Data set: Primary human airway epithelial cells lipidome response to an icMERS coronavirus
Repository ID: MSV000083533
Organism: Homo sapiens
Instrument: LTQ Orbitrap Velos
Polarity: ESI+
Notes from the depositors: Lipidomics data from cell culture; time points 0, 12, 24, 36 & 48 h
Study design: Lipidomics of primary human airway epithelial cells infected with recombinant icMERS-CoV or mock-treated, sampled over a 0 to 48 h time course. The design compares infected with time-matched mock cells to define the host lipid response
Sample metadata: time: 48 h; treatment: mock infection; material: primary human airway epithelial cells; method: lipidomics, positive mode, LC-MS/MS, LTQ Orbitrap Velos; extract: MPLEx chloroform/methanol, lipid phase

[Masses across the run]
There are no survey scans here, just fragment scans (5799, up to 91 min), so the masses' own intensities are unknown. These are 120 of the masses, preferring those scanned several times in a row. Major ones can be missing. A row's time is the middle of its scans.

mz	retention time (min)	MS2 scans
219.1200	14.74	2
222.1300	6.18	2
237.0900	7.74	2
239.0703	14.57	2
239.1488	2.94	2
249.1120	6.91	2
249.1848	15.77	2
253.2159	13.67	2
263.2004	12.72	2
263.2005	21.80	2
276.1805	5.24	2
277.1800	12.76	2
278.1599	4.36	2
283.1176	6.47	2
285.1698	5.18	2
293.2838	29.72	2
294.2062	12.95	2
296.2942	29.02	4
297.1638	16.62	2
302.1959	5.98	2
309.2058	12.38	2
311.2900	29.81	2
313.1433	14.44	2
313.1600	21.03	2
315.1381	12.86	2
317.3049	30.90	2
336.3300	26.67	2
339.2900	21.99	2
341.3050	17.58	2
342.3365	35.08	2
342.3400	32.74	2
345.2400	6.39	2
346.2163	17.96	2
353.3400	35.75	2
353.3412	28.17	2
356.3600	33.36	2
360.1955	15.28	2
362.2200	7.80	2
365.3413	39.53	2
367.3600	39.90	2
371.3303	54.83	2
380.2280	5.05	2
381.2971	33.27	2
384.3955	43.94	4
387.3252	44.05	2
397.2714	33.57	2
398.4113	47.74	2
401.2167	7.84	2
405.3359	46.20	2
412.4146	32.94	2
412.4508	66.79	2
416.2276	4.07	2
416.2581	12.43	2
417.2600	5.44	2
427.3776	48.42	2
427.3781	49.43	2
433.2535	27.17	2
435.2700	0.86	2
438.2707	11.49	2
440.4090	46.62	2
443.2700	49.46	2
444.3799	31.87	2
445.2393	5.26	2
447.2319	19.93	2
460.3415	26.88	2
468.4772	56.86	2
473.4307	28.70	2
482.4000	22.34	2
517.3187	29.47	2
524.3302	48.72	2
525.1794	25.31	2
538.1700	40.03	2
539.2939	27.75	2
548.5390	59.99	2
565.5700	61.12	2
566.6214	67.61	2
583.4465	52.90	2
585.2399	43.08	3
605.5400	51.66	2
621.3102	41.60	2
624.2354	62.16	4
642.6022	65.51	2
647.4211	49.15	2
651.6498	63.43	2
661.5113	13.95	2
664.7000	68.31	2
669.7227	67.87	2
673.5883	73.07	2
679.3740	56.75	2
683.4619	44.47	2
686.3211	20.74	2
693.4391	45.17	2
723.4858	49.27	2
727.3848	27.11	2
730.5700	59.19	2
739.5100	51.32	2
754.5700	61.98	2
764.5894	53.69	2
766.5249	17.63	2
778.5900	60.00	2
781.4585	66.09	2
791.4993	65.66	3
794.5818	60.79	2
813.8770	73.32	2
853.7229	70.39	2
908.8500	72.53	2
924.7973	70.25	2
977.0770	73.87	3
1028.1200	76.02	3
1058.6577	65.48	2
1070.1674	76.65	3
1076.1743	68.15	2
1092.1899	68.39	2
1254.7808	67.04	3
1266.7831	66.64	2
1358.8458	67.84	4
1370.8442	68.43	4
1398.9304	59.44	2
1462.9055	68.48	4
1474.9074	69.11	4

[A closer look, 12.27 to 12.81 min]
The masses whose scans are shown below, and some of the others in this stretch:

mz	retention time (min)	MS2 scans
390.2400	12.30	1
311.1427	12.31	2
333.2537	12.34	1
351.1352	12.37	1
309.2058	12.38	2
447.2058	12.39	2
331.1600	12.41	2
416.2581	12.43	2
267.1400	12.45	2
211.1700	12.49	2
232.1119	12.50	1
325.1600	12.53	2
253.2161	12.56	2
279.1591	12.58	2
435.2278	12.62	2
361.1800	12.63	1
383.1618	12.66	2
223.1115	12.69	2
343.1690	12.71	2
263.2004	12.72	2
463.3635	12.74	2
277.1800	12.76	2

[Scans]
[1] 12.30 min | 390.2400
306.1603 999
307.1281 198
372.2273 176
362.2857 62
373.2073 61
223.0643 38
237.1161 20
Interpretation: Tentative formulas, best first: C19H37NO5P+, score 0.32.

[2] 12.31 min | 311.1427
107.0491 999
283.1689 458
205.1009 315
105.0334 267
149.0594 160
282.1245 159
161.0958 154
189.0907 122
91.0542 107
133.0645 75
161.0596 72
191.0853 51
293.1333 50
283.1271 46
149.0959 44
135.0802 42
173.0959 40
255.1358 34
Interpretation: Fragments with one fitting formula: 107.0491 C7H7O+, 91.0542 C7H7+.

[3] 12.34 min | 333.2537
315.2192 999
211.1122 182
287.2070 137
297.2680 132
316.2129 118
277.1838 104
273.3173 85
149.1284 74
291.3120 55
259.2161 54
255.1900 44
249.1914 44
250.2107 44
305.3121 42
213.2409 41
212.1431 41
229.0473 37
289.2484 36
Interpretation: Fragments with one fitting formula: 149.1284 C6H17N2O2+. Tentative formulas, best first: C20H33N2O2+, score 0.18.

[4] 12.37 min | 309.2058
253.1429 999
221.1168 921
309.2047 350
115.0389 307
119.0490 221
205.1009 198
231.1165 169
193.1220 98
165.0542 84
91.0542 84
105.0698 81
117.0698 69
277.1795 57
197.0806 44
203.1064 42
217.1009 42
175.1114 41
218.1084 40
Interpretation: Likely formula C18H28O4 ([M+H]+, ion C18H29O4+).
Annotated peaks:
  309.2047 precursor
  277.1795 C17H25O3+ (loss of CH4O)
  253.1429 C14H21O4+ (loss of C4H8)
  221.1168 C13H17O3+ (loss of C5H12O)
  197.0806 C10H13O4+
  193.1220 C12H17O2+
  175.1114 C12H15O+
  165.0542 C9H9O3+
  119.0490 C8H7O+
  117.0698 C9H9+
  115.0389 C5H7O3+
  105.0698 C8H9+
  91.0542 C7H7+

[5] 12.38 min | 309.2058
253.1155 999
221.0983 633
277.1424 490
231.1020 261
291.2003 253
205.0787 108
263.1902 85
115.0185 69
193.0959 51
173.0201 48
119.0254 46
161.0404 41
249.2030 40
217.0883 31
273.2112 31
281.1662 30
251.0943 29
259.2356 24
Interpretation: Composition C18H29O4+; not identified further. A better scan would help confirm this. Some main peaks are unassigned, so the spectrum may be mixed.

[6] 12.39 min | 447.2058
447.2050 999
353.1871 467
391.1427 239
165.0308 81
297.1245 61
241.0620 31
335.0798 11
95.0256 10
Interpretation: Mass differences fit C4H8 to 391.1427. Tentative formulas, best first: C21H37O6P2+, score 0.41.

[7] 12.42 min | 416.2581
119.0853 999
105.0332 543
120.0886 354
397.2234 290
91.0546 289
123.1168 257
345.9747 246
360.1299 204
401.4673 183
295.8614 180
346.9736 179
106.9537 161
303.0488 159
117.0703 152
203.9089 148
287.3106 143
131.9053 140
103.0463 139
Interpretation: Ion formula probably C28H34NO2+.

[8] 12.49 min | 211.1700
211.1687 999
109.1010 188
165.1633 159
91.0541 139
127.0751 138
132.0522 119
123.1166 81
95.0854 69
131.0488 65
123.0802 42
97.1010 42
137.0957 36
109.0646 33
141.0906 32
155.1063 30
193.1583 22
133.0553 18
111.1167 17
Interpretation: Likely formula C13H22O2 ([M+H]+, ion C13H23O2+).
Annotated peaks:
  211.1687 precursor
  193.1583 C13H21O+ (loss of H2O)
  165.1633 C12H21+ (loss of CH2O2)
  155.1063 C9H15O2+ (loss of C4H8)
  141.0906 C8H13O2+ (loss of C5H10)
  137.0957 C9H13O+ (loss of C4H10O)
  127.0751 C7H11O2+ (loss of C6H12)
  123.1166 C9H15+ (loss of C4H8O2)
  123.0802 C8H11O+ (loss of C5H12O)
  111.1167 C8H15+
  109.1010 C8H13+
  109.0646 C7H9O+
  97.1010 C7H13+
  95.0854 C7H11+
  91.0541 C7H7+
Ranked candidates for C13H22O2 [M+H]+:
  2-heptyl-3,4-dimethyl-2H-furan-5-one, CCCCCCCC1OC(=O)C(C)=C1C: 17%
  5-methyl-3-(5-methylheptyl)furan-2(5H)-one, CCC(C)CCCCC1=CC(C)OC1=O: 4%
  3-nonylideneoxolan-2-one, CCCCCCCCC=C1CCOC1=O: 3%
  none of these: 76%

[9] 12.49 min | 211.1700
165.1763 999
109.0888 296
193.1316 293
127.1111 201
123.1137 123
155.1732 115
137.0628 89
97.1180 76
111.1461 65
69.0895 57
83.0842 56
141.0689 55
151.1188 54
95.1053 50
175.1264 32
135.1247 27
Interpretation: Composition C13H23O2+; not identified further. A better scan would help confirm this. Some main peaks are unassigned, so the spectrum may be mixed.

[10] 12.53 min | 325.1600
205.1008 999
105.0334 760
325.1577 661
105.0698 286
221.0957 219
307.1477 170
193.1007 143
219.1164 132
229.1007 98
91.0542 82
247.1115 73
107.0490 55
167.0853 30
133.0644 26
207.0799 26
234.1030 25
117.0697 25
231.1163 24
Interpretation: Composition C24H21O+; not identified further.
Annotated peaks:
  325.1577 precursor
  307.1477 C24H19+ (loss of H2O)
  247.1115 C18H15O+ (loss of C6H6)
  229.1007 C18H13+ (loss of C6H8O)
  221.0957 C16H13O+
  219.1164 C17H15+
  205.1008 C16H13+
  193.1007 C15H13+
  107.0490 C7H7O+
  105.0698 C8H9+
  105.0334 C7H5O+
  91.0542 C7H7+

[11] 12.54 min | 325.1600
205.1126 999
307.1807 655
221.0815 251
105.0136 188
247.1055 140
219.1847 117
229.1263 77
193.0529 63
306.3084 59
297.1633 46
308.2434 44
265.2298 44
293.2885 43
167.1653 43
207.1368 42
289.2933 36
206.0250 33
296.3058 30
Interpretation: Composition C24H21O+; not identified further. A better scan would help confirm this. Some main peaks are unassigned, so the spectrum may be mixed.

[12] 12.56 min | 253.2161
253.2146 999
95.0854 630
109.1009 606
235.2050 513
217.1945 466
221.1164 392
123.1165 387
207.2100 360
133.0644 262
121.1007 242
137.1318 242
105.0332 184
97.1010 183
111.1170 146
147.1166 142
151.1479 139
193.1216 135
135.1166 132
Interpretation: Composition C16H29O2+; not identified further.
Annotated peaks:
  253.2146 precursor
  235.2050 C16H27O+ (loss of H2O)
  217.1945 C16H25+ (loss of 2 H2O)
  207.2100 C15H27+ (loss of CH2O2)
  151.1479 C11H19+
  137.1318 C10H17+
  135.1166 C10H15+
  123.1165 C9H15+
  121.1007 C9H13+
  111.1170 C8H15+
  109.1009 C8H13+
  97.1010 C7H13+
  95.0854 C7H11+

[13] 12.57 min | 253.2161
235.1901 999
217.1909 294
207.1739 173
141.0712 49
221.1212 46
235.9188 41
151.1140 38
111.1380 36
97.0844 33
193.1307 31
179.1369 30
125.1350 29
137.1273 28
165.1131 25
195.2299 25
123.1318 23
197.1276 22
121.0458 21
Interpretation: Composition C16H29O2+; not identified further. A better scan would help confirm this. Some main peaks are unassigned, so the spectrum may be mixed.

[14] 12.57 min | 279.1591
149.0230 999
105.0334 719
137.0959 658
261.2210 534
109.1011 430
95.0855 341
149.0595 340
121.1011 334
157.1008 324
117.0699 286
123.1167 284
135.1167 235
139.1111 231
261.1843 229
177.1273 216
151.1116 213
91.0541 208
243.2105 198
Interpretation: Likely formula C16H22O4 ([M+H]+, ion C16H23O4+).
Annotated peaks:
  177.1273 C12H17O+
  157.1008 C12H13+
  151.1116 C10H15O+
  149.0595 C9H9O2+
  149.0230 C8H5O3+
  139.1111 C9H15O+
  137.0959 C9H13O+
  135.1167 C10H15+
  123.1167 C9H15+
  121.1011 C9H13+
  117.0699 C9H9+
  109.1011 C8H13+
  105.0334 C7H5O+
  95.0855 C7H11+
  91.0541 C7H7+

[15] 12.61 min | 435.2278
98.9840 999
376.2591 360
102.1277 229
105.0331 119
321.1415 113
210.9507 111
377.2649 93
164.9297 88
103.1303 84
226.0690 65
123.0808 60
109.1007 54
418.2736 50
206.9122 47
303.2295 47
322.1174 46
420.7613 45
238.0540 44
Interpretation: Fragments with one fitting formula: 123.0808 C8H11O+, 109.1007 C8H13+, 102.1277 C6H16N+.

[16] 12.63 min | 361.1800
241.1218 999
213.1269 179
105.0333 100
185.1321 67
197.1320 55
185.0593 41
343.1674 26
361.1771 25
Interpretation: Composition C24H25O3+; not identified further. This ion alone may not settle the call.
Annotated peaks:
  361.1771 precursor
  241.1218 C16H17O2+
  213.1269 C15H17O+
  197.1320 C15H17+
  185.1321 C14H17+
  185.0593 C12H9O2+
  105.0333 C7H5O+

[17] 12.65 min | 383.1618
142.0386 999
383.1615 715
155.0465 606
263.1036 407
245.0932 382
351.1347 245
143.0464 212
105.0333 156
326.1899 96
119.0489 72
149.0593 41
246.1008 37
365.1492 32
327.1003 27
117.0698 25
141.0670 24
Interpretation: Likely formula C24H24O3 ([M+Na]+, ion C24H24NaO3+).
Annotated peaks:
  383.1615 precursor
  351.1347 C23H20NaO2+ (loss of CH4O)
  263.1036 C16H16NaO2+
  245.0932 C16H14NaO+
  155.0465 C9H8NaO+
  149.0593 C9H9O2+
  143.0464 C8H8NaO+
  142.0386 C8H7NaO+•
  119.0489 C8H7O+
  105.0333 C7H5O+

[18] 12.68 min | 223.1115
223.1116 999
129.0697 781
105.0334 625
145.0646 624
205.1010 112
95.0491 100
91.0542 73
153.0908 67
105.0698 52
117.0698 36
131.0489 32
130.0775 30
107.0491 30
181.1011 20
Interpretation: Composition C16H15O+; not identified further.
Annotated peaks:
  223.1116 precursor
  205.1010 C16H13+ (loss of H2O)
  145.0646 C10H9O+ (loss of C6H6)
  131.0489 C9H7O+ (loss of C7H8)
  129.0697 C10H9+ (loss of C6H6O)
  117.0698 C9H9+
  105.0698 C8H9+
  105.0334 C7H5O+
  95.0491 C6H7O+
  91.0542 C7H7+

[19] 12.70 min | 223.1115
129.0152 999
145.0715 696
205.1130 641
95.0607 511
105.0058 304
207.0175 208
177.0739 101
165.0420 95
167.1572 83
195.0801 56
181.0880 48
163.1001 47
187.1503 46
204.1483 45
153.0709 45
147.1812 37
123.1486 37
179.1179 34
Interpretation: Composition C16H15O+; not identified further. A better scan would help confirm this. Some main peaks are unassigned, so the spectrum may be mixed.

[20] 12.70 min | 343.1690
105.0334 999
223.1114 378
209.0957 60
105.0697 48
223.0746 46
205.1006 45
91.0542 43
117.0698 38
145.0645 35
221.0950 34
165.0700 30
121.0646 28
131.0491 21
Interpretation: Ion formula probably C24H23O2+.
Annotated peaks:
  223.1114 C16H15O+
  223.0746 C15H11O2+
  209.0957 C15H13O+
  205.1006 C16H13+
  105.0697 C8H9+
  105.0334 C7H5O+
  91.0542 C7H7+

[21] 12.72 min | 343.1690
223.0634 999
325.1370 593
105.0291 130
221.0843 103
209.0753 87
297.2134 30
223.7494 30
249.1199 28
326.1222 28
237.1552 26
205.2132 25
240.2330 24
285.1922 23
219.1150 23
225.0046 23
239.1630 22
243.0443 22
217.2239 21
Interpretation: Ion formula probably C24H23O2+. A better scan would help confirm this. Some main peaks are unassigned, so the spectrum may be mixed.

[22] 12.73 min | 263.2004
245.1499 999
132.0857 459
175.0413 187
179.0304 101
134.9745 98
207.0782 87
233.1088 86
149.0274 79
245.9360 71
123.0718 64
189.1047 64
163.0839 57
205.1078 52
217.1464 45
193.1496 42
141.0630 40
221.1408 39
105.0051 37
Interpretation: Ion formula probably C17H27O2+. A better scan would help confirm this. Some main peaks are unassigned, so the spectrum may be mixed.

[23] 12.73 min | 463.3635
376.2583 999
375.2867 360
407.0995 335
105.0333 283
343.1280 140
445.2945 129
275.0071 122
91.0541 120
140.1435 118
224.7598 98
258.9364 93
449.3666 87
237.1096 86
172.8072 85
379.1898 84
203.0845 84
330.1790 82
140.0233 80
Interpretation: Fragments with one fitting formula: 140.1435 C9H18N+, 91.0541 C7H7+.

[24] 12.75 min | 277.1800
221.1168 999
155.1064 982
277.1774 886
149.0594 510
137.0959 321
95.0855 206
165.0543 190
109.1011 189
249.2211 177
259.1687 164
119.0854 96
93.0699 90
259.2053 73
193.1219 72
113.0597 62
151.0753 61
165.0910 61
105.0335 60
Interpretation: Mass differences fit H2O to 259.1687, C4H8 to 221.1168. Tentative formulas, best first: C17H25O3+, score 0.88. Under C17H25O3+: fragment formulas: 259.1687 C17H23O2+, 221.1168 C13H17O3+, 193.1219 C12H17O2+, 165.0910 C10H13O2+, 165.0543 C9H9O3+, 155.1064 C9H15O2+, 151.0753 C9H11O2+, 149.0594 C9H9O2+, 137.0959 C9H13O+, 119.0854 C9H11+, 113.0597 C6H9O2+, 109.1011 C8H13+, 105.0335 C7H5O+, 95.0855 C7H11+, 93.0699 C7H9+.

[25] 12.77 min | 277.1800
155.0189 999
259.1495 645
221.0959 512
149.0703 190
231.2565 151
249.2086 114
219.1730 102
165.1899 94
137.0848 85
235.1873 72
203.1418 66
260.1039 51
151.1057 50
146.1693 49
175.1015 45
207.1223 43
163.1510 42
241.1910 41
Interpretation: Composition C17H25O3+; not identified further. A better scan would help confirm this. Some main peaks are unassigned, so the spectrum may be mixed.

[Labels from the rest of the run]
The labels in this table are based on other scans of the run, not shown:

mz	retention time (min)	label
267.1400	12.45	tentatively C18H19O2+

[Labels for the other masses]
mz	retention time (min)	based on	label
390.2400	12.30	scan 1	unknown
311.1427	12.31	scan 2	unknown
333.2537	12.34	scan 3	unknown
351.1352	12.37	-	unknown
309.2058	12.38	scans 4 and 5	probably C18H28O4 [M+H]+
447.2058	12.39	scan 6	unknown
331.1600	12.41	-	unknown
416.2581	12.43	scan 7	tentatively C28H34NO2+
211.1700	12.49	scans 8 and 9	probably C13H22O2 [M+H]+
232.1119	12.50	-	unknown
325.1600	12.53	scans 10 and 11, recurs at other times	C24H21O+ (perhaps background, or a peak's tail)
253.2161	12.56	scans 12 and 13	C16H29O2+
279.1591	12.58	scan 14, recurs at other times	probably C16H22O4 [M+H]+ (perhaps background, or a peak's tail)
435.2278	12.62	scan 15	unknown
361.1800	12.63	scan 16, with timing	probably [M+H]+ of the molecule that gives 383.1618 (C24H24O3)
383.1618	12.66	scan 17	probably C24H24O3 [M+Na]+
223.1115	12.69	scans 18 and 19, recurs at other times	C16H15O+ (perhaps background, or a peak's tail)
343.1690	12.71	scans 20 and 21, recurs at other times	tentatively C24H23O2+ (perhaps background, or a peak's tail)
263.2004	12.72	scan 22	tentatively C17H27O2+ (the spectrum may be mixed)
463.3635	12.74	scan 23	unknown
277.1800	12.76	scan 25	probably C17H25O3+ (the spectrum may be mixed)

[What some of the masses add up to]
- At 12.66 min, 2 masses probably come from one molecule, C24H24O3: 383.1618 [M+Na]+ and 361.1800 [M+H]+.